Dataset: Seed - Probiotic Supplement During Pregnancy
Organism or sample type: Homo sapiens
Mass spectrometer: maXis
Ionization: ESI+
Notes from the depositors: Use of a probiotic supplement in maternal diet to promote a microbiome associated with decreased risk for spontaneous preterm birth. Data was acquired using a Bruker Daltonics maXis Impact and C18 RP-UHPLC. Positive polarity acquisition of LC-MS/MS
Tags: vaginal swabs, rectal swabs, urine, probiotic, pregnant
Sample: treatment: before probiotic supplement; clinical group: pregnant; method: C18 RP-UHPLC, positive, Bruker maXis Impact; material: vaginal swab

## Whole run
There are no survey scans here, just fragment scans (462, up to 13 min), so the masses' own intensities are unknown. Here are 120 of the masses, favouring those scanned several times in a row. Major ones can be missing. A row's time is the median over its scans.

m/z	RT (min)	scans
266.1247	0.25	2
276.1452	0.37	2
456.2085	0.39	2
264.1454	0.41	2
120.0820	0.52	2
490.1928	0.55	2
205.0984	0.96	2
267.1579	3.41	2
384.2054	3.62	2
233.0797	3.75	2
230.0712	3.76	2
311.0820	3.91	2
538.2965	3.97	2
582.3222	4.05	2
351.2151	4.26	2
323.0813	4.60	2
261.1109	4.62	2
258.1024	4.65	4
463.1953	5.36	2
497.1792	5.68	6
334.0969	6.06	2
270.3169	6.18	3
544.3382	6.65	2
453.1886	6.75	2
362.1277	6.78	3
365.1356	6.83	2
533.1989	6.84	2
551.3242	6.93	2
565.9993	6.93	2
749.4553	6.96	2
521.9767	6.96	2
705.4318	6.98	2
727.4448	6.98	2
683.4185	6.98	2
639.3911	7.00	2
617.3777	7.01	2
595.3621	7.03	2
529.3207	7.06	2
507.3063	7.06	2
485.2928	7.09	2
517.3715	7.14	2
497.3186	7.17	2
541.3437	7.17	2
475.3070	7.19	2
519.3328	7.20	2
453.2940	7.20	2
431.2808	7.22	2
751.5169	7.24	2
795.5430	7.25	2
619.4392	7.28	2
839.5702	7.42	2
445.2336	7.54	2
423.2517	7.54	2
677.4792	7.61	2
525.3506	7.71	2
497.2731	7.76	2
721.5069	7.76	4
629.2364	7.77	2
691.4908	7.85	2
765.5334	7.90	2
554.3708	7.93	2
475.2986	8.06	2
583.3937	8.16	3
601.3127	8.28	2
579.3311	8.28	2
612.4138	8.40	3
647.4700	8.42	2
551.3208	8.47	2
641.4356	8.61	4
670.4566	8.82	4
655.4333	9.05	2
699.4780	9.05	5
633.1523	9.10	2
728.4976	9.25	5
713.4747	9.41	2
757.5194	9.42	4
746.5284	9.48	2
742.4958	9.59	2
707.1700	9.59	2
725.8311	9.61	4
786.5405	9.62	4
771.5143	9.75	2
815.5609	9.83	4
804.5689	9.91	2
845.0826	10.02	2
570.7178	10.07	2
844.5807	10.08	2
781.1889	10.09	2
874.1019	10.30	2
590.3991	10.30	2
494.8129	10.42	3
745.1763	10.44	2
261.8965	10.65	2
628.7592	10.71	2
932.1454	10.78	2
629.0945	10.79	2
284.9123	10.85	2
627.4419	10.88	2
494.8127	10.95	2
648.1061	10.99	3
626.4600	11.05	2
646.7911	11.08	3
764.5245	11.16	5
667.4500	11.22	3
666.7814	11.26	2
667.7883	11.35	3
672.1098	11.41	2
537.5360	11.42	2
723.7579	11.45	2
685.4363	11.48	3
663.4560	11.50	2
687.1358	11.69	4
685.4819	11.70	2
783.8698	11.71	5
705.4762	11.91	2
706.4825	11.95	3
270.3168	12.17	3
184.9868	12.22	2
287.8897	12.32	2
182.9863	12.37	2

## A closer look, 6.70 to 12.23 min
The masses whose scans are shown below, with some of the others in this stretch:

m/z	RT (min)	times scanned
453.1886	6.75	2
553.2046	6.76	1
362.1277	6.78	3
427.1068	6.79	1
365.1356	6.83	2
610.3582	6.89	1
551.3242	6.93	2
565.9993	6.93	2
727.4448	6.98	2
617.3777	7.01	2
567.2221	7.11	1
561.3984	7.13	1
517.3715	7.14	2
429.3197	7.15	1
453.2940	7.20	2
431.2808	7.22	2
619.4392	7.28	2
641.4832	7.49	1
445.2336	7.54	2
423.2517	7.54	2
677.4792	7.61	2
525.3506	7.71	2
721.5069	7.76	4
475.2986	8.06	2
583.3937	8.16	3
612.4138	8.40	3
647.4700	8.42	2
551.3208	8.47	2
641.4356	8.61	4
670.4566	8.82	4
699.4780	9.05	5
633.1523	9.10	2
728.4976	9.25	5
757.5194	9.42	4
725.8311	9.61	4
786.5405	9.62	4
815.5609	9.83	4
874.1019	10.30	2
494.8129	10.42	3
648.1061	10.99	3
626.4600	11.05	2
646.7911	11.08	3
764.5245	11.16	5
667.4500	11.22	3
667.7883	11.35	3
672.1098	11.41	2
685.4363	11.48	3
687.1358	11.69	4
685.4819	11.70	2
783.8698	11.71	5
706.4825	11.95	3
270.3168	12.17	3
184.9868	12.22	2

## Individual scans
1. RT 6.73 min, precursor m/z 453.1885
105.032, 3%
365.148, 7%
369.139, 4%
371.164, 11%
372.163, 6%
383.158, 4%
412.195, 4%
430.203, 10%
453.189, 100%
Tentative composition C24H30NaO7+. This scan alone may not settle the call.

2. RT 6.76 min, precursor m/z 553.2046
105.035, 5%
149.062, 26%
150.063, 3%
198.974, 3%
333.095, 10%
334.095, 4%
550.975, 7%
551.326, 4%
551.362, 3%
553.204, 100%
Tentative composition C28H34NaO10+. This scan alone may not settle the call. Estimated probability 0.73.
Possible structures for C28H34O10 [M+Na]+ (probability):
- 34% bis[2-(2-benzoyloxyethoxy)ethyl] hexanedioate, O=C(CCCCC(=O)OCCOCCOC(=O)c1ccccc1)OCCOCCOC(=O)c1ccccc1
- 66% not listed
Peak formulas, by exact mass:
- 553.204 precursor
- 149.062 C9H9O2+
- 105.035 C7H5O+

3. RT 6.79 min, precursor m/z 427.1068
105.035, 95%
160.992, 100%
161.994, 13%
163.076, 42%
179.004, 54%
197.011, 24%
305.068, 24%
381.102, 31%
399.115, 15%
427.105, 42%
Precursor loses CO to 399.115, CH2O2 to 381.102. Tentative formulas, best first: C20H19N4O5S+ 0.10. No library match.

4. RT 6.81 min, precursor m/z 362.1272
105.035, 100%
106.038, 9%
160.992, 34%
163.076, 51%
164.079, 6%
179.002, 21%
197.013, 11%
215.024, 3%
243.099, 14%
Tentative formulas, best first: C18H21ClN3O3+ 0.11. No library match.

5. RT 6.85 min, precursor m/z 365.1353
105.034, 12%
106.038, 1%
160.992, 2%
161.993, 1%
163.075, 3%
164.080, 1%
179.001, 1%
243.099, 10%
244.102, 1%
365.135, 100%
Tentatively Di(propylene glycol) dibenzoate, CC(COCC(C)OC(=O)c1ccccc1)OC(=O)c1ccccc1 (C20H22O5, [M+Na]+). Estimated probability 0.53. Class: Benzene and substituted derivatives.
Possible structures for C20H22O5 [M+Na]+ (probability):
- 53% Di(propylene glycol) dibenzoate, CC(COCC(C)OC(=O)c1ccccc1)OC(=O)c1ccccc1
- 16% 2-(2-benzoyloxypropoxy)propyl benzoate, CC(COC(=O)c1ccccc1)OCC(C)OC(=O)c1ccccc1
- 7% 2-(1-benzoyloxypropan-2-yloxy)propyl benzoate, CC(COC(=O)c1ccccc1)OC(C)COC(=O)c1ccccc1
- 24% not listed
Peak formulas, by exact mass:
- 365.135 precursor
- 243.099 C13H16NaO3+
- 105.034 C7H5O+

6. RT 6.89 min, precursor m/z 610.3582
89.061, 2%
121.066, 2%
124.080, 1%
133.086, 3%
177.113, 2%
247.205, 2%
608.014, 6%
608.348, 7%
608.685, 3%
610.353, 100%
Low-mass fragments fit 89.061 C4H9O2+. Possible markers: 89.061 (polyethylene glycol unit). No formula scored well. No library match.

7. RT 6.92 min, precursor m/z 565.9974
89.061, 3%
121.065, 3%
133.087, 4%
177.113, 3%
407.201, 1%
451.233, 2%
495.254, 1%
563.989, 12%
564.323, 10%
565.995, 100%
Low-mass fragments fit 89.061 C4H9O2+. Possible markers: 89.061 (polyethylene glycol unit). No formula scored well. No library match.

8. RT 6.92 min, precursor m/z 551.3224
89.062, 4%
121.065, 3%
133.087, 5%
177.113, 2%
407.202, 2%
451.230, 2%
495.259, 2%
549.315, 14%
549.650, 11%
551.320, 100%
Precursor loses C4H8 to 495.259. Low-mass fragments fit 89.062 C4H9O2+. Possible markers: 89.062 (polyethylene glycol unit). No formula scored well. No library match.

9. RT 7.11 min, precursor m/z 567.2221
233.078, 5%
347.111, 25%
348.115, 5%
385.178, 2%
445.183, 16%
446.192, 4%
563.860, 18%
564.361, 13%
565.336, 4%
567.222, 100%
C29H36NaO10+; most likely C29H36O10 as [M+Na]+. No structure assigned. This scan alone may not settle the call. Estimated probability 0.76.
Peak formulas, by exact mass:
- 567.222 precursor
- 233.078 C11H14NaO4+

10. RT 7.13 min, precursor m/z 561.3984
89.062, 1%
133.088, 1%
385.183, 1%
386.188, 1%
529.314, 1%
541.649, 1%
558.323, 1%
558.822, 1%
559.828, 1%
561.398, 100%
Tentative composition C28H58NaO9+.

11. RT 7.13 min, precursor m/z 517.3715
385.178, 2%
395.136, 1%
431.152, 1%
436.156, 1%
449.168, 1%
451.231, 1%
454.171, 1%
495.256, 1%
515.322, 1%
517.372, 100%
Tentative composition C26H54NaO8+. This scan alone may not settle the call.

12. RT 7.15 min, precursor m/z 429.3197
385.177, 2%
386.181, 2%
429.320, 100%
Tentative composition C22H46NaO6+. This scan alone may not settle the call.

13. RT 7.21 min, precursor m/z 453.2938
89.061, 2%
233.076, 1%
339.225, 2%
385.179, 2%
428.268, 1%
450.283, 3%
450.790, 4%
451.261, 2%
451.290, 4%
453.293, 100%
Low-mass fragments fit 89.061 C4H9O2+. Possible markers: 89.061 (polyethylene glycol unit). No formula scored well. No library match.

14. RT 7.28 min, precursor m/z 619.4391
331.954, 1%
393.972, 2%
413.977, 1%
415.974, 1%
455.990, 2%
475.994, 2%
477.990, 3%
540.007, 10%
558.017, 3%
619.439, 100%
Ion formula C31H64NaO10+; adduct and structure open. Another ion of the same compound would help confirm this.

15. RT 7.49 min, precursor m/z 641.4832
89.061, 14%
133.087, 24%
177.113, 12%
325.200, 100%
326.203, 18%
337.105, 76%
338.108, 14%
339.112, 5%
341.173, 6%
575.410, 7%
C33H69O11+; most likely C33H68O11 as [M+H]+. No structure assigned. This scan alone may not settle the call. Estimated probability 0.83.
Possible structures for C33H68O11 [M+H]+ (probability):
- 24% C13-Alcohol-10-ethoxylate, CCCCCCCCCCCCCOCCOCCOCCOCCOCCOCCOCCOCCOCCOCCO
- 76% not listed
Peak formulas, by exact mass:
- 575.410 C31H59O9+
- 325.200 C18H29O5+
- 177.113 C8H17O4+
- 133.087 C6H13O3+
- 89.061 C4H9O2+

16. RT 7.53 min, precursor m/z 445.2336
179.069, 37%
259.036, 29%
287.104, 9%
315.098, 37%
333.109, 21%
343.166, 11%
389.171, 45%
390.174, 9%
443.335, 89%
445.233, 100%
Tentative composition C20H39NaO7P+. Estimated probability 0.90.
Peak formulas, by exact mass:
- 445.233 precursor
- 389.171 C16H31NaO7P+ loss of C4H8
- 333.109 C12H23NaO7P+
- 315.098 C12H21NaO6P+
- 287.104 C11H21NaO5P+
- 259.036 C8H13NaO6P+

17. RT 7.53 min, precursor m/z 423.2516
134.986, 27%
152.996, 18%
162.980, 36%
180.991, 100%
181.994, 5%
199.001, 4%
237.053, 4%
Tentatively dibutyl 2-dibutoxyphosphorylbutanedioate, CCCCOC(=O)CC(C(=O)OCCCC)P(=O)(OCCCC)OCCCC (C20H39O7P, [M+H]+). Estimated probability 0.64.
Possible structures for C20H39O7P [M+H]+ (probability):
- 64% dibutyl 2-dibutoxyphosphorylbutanedioate, CCCCOC(=O)CC(C(=O)OCCCC)P(=O)(OCCCC)OCCCC
- 36% not listed
Peak formulas, by exact mass:
- 237.053 C8H14O6P+
- 180.991 C4H6O6P+
- 162.980 C4H4O5P+
- 152.996 C3H6O5P+
- 134.986 C3H4O4P+

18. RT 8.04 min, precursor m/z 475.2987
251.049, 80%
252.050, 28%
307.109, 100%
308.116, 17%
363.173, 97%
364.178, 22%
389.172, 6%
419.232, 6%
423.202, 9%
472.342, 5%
C28H44O4P+; most likely C28H43O4P as [M+H]+. No structure assigned. Estimated probability 0.90.
Peak formulas, by exact mass:
- 419.232 C24H36O4P+ loss of C4H8
- 363.173 C20H28O4P+
- 307.109 C16H20O4P+

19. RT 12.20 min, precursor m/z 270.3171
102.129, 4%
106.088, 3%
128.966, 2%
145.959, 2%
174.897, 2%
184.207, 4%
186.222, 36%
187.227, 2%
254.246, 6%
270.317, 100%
Ion formula C18H40N+; adduct and structure open. Estimated probability 1.00. Class: Organonitrogen compounds.
Peak formulas, by exact mass:
- 270.317 precursor
- 186.222 C12H28N+ loss of C6H12
- 184.207 C12H26N+ loss of C6H14
- 102.129 C6H16N+

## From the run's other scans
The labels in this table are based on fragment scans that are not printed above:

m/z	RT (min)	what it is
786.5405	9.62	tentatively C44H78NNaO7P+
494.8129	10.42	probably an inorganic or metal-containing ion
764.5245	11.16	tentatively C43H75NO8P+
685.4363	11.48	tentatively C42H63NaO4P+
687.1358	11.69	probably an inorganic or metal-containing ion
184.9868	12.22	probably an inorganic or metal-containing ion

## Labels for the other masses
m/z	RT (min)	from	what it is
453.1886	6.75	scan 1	tentatively C24H30NaO7+
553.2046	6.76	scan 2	tentatively C28H34NaO10+
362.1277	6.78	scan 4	no label
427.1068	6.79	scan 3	no label
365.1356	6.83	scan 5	tentatively Di(propylene glycol) dibenzoate, C20H22O5 [M+Na]+, usually a lab contaminant
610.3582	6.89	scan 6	no label
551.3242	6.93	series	probably a PEG-type polymer or detergent, one of a series with steps of C2H4O
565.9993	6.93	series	probably a PEG-type polymer or detergent, one of a series with steps of C2H4O
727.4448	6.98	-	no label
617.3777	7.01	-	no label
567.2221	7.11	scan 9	probably C29H36O10 [M+Na]+
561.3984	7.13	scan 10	tentatively C28H58NaO9+
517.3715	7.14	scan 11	tentatively C26H54NaO8+
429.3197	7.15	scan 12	tentatively C22H46NaO6+
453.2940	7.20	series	probably a PEG-type polymer or detergent, one of a series with steps of C2H4O
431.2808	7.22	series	probably a PEG-type polymer or detergent, one of a series with steps of C2H4O
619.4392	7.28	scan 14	probably C31H64NaO10+
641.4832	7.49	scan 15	probably C33H68O11 [M+H]+
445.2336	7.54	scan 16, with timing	probably [M+Na]+ of the molecule that gives 423.2517 (tentatively dibutyl 2-dibutoxyphosphorylbutanedioate), usually a lab contaminant
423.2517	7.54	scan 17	tentatively dibutyl 2-dibutoxyphosphorylbutanedioate, C20H39O7P [M+H]+, usually a lab contaminant
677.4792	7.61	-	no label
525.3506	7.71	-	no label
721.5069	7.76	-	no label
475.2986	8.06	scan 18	probably C28H43O4P [M+H]+
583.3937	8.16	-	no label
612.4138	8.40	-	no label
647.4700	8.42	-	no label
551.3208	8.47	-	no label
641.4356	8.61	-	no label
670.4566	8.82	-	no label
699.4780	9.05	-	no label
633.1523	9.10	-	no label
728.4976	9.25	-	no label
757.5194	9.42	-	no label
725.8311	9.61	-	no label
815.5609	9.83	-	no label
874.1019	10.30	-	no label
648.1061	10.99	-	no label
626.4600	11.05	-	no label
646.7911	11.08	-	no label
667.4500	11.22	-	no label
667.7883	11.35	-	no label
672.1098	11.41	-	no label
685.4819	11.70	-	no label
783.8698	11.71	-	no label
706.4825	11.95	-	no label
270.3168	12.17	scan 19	C18H40N+

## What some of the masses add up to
- At 7.54 min, 2 masses probably come from one molecule, tentatively dibutyl 2-dibutoxyphosphorylbutanedioate (C20H39O7P), usually a lab contaminant: 423.2517 [M+H]+ and 445.2336 [M+Na]+.